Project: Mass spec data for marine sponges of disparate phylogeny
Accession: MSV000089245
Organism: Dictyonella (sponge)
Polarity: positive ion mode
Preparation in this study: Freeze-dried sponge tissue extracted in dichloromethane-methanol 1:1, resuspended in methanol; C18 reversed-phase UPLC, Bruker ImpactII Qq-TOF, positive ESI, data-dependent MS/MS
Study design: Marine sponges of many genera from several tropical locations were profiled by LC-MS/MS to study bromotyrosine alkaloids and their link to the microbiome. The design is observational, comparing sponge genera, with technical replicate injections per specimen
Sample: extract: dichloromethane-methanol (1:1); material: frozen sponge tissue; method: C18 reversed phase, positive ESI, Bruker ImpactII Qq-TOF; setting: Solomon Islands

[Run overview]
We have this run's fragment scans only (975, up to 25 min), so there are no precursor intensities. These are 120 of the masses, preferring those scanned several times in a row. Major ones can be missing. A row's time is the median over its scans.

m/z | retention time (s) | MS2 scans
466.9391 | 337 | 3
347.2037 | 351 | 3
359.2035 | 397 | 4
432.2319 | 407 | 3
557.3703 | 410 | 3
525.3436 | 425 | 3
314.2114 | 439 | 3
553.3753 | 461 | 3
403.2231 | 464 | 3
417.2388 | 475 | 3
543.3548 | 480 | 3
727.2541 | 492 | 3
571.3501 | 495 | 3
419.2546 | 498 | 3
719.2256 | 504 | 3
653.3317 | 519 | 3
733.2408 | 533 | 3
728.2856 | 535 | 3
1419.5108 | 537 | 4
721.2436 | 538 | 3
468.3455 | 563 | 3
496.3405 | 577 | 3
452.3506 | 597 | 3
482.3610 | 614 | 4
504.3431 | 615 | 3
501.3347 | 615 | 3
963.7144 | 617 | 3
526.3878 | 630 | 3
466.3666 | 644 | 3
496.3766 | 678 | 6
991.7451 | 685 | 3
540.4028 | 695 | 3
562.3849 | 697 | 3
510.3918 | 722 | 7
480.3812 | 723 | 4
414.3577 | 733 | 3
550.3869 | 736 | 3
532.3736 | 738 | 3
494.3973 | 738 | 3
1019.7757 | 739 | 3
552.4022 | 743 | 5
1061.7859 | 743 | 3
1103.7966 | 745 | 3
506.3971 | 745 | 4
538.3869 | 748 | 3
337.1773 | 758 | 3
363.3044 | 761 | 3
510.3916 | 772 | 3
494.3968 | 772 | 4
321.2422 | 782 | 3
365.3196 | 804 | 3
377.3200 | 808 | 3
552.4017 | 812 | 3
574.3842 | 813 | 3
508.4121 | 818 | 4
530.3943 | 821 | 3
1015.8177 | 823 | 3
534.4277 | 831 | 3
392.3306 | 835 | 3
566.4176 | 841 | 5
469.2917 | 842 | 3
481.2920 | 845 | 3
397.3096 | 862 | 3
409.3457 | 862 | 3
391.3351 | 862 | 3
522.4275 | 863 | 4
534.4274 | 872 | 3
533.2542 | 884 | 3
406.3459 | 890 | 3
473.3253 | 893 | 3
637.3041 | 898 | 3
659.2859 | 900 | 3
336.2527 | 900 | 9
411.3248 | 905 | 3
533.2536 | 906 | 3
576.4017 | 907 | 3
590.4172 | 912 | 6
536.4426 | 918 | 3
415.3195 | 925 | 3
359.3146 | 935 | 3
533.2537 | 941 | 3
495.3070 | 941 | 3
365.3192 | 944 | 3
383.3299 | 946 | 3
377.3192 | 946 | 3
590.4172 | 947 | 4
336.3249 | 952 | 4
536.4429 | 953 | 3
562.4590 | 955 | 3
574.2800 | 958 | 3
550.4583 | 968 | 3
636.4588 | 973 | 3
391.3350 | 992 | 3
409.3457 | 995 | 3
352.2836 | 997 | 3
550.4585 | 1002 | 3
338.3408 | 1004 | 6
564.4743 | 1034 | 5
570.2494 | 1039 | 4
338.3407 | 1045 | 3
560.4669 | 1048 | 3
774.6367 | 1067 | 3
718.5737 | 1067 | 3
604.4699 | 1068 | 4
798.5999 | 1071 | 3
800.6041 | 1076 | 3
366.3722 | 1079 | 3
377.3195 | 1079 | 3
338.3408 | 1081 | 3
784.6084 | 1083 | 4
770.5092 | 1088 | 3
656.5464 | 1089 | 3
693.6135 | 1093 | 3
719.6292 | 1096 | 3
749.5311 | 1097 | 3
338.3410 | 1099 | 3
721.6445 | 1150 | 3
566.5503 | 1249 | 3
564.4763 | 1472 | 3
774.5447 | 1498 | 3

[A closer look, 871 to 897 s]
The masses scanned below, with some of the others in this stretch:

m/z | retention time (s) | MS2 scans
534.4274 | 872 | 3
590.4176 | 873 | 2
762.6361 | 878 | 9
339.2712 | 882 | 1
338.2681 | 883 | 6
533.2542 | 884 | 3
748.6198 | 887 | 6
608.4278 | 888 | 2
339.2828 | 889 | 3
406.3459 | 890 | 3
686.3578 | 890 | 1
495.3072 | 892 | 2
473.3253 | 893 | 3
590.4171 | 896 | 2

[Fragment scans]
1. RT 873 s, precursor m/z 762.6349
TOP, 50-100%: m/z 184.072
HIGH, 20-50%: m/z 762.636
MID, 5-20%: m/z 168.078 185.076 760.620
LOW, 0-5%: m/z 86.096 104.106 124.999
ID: Level 3: PC O-35:0 | C43H88NO7P | [M+H]+. Sum composition; the individual chains are not resolved.

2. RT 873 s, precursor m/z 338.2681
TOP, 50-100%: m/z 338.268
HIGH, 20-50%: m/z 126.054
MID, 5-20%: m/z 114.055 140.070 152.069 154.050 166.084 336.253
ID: Likely CCCCCCCCCCCCCC(=O)c1c(O)c(C)n(C)c1O or a close isomer (C20H35NO3, [M+H]+). (p = 0.75).
Chance of each structure for C20H35NO3 [M+H]+: CCCCCCCCCCCCCC(=O)c1c(O)c(C)n(C)c1O, p=19%; CC(C)CCCCCCCCCCC(O)=C1C(=O)C(C)N(C)C1=O (in silico), p=7%; 3-(1-hydroxypentadecylidene)-1-methylpyrrolidine-2,4-dione, CCCCCCCCCCCCCCC(O)=C1C(=O)CN(C)C1=O, p=5%; CCC(C)CCCCCCCCCCC(O)=C1C(=O)CN(C)C1=O, p=4%; other, p=65%

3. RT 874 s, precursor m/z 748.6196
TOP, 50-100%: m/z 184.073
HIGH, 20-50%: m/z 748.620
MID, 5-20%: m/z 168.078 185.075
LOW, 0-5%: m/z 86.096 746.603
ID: Lipid: PC O-34:0 (C42H86NO7P, [M+H]+).

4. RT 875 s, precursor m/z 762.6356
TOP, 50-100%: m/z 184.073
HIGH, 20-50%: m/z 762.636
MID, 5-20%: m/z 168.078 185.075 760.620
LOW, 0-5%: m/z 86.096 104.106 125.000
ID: Level 3: PC O-35:0 | C43H88NO7P | [M+H]+. Sum composition; the individual chains are not resolved.

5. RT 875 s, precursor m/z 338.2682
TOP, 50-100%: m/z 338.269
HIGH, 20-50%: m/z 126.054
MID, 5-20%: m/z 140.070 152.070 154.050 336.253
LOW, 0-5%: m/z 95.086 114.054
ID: C20H35NO3, [M+H]+: CCCCCCCCCCCCCC(=O)c1c(O)c(C)n(C)c1O or an isomer (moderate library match). Chain isomers are possible.

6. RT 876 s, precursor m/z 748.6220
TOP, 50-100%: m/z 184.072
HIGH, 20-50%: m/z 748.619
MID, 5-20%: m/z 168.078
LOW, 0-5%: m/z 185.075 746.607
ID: Probably PC O-34:0, C42H86NO7P, as [M+H]+. (p = 0.85)

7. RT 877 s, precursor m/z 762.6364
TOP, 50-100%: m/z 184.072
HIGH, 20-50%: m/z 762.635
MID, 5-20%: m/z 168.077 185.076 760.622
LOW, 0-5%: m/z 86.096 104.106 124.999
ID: Peaks explained: 168.077 C5H15NO3P+, 104.106 C5H14NO+. ether phosphatidylcholine; PC O-35:0; C43H88NO7P; [M+H]+.

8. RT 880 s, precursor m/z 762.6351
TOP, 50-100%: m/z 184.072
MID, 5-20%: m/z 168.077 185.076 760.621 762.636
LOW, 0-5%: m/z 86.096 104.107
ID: Level 3: PC O-35:0 | C43H88NO7P | [M+H]+. Sum composition; the individual chains are not resolved.

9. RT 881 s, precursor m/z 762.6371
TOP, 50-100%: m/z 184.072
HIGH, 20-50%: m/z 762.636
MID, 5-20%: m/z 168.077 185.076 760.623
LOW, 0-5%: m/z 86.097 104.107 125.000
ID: Fragment formulas: 168.077 C5H15NO3P+, 104.107 C5H14NO+. Lipid: PC O-35:0 (C43H88NO7P, [M+H]+).

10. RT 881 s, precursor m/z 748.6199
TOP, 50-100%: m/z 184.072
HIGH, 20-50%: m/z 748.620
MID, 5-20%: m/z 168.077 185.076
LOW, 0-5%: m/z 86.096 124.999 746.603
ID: ether phosphatidylcholine; PC O-34:0; C42H86NO7P; [M+H]+.

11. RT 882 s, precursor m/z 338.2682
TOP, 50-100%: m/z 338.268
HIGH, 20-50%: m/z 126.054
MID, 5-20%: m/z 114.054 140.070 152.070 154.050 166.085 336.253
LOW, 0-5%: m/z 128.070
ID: Fragments: 152.070 C8H10NO2+, 126.054 C6H8NO2+. Level 3: C20H35NO3 | [M+H]+ | CCCCCCCCCCCCCC(=O)c1c(O)c(C)n(C)c1O or isomer The spectrum does not place double bonds or branches.

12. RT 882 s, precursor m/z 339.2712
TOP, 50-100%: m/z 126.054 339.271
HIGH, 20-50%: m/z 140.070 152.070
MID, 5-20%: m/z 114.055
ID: Best ion formula, uncertain: C20H36NO3+. What was isolated is the M+1 isotope of that ion. (p = 0.57)

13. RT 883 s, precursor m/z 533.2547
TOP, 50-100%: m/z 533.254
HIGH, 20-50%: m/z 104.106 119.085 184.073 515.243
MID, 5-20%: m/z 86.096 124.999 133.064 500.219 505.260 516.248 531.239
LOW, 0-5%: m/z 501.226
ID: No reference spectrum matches. Formula candidates: C20H41N2O14+ 0.58; C33H33N4O3+ 0.25. Top candidate: [M+H]+ of C20H40N2O14. If C20H41N2O14+: fragments: 515.243 C20H39N2O13+, 119.085 C9H11+. Losses from the precursor: H2O to 515.243, CO to 505.260.

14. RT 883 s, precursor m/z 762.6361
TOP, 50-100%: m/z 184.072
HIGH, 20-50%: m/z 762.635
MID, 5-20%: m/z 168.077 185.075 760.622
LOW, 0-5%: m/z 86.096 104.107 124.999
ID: Level 3: PC O-35:0 | C43H88NO7P | [M+H]+.

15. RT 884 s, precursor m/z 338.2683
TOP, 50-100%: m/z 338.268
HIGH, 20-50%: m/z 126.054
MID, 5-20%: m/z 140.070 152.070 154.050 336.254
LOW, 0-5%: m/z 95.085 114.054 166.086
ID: Level 3: C20H35NO3 | [M+H]+ | CCCCCCCCCCCCCC(=O)c1c(O)c(C)n(C)c1O or isomer Chain isomers are possible.

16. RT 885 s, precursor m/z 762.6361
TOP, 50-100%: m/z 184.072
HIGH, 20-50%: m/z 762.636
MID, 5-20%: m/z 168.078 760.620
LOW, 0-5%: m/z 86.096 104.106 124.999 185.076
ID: ether phosphatidylcholine; PC O-35:0; C43H88NO7P; [M+H]+.

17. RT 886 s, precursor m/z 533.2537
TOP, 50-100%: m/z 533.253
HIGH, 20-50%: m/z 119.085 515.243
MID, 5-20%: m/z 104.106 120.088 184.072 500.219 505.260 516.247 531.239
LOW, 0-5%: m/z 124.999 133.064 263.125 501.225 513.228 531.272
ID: Likely formula C33H32N4O3 ([M+H]+, ion C33H33N4O3+). (p = 0.76)

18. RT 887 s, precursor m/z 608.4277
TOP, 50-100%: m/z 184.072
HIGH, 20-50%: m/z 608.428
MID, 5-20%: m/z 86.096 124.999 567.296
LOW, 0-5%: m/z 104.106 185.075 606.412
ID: Probably PC 23:0, C31H62NO8P, as [M+H]+. (p = 0.87)

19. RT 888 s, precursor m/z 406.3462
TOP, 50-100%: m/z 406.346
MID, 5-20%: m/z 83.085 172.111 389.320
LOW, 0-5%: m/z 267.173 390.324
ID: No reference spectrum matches. Formula candidates: C29H44N+ 0.88. If C29H44N+: assigned ions: 389.320 C29H41+, 172.111 C12H14N+. Losses from the precursor: NH3 to 389.320.

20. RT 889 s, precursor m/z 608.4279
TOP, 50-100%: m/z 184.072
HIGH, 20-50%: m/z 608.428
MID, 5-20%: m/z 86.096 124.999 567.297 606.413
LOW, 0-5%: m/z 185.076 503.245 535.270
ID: Probably PC 23:0, C31H62NO8P, as [M+H]+. (p = 0.85)

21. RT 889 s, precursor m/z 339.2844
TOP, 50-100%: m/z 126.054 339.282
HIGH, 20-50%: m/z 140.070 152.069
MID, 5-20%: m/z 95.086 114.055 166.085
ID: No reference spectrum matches. Formula: undetermined. Low-mass fragments fit 114.055 C5H8NO2+, 95.086 C7H11+.

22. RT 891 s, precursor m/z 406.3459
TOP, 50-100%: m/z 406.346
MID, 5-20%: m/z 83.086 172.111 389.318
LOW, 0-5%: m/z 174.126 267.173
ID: Peaks explained: 389.318 C29H41+, 172.111 C12H14N+, 83.086 C6H11+. Precursor ion composition C29H44N+; no structure assigned.

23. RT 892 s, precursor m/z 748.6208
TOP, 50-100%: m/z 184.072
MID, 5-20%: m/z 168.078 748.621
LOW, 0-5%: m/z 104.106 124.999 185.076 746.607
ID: [M+H]+ of PC O-34:0, C42H86NO7P (rule-based lipid annotation).

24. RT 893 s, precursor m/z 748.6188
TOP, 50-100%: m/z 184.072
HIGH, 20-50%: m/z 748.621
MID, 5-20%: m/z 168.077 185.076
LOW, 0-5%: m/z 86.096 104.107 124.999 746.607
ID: [M+H]+ of PC O-34:0, C42H86NO7P (rule-based lipid annotation). Sum composition; the individual chains are not resolved.

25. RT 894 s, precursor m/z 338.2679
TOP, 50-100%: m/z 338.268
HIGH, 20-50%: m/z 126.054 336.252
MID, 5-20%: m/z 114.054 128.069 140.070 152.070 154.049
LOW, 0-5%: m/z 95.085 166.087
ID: Likely CCCCCCCCCCCCCC(=O)c1c(O)c(C)n(C)c1O or a close isomer (C20H35NO3, [M+H]+). (p = 0.75).
Chance of each structure for C20H35NO3 [M+H]+: CCCCCCCCCCCCCC(=O)c1c(O)c(C)n(C)c1O, p=19%; CC(C)CCCCCCCCCCC(O)=C1C(=O)C(C)N(C)C1=O (in silico), p=7%; 3-(1-hydroxypentadecylidene)-1-methylpyrrolidine-2,4-dione, CCCCCCCCCCCCCCC(O)=C1C(=O)CN(C)C1=O, p=5%; CCC(C)CCCCCCCCCCC(O)=C1C(=O)CN(C)C1=O, p=4%; other, p=65%

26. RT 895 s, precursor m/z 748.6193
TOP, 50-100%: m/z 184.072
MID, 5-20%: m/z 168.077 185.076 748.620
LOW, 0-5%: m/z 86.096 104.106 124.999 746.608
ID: Lipid: PC O-34:0 (C42H86NO7P, [M+H]+).

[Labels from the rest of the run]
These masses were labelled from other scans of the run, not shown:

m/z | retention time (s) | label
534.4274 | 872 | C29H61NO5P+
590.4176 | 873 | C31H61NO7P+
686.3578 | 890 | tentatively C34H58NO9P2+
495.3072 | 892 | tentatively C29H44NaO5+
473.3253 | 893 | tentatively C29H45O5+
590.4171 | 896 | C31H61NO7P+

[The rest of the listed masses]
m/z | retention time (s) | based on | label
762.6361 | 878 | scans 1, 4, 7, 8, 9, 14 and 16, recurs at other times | PC O-35:0, C43H88NO7P [M+H]+ (perhaps background, or a peak's tail)
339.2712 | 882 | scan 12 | perhaps an isotope peak of C20H36NO3+
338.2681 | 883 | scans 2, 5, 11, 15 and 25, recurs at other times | likely CCCCCCCCCCCCCC(=O)c1c(O)c(C)n(C)c1O or an isomer, C20H35NO3 [M+H]+ (perhaps background, or a peak's tail)
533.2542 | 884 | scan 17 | probably C33H32N4O3 [M+H]+
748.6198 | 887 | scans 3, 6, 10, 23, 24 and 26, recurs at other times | PC O-34:0, C42H86NO7P [M+H]+ (perhaps background, or a peak's tail)
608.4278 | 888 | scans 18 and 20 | likely PC 23:0, C31H62NO8P [M+H]+
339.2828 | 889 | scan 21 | unknown
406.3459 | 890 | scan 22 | C29H44N+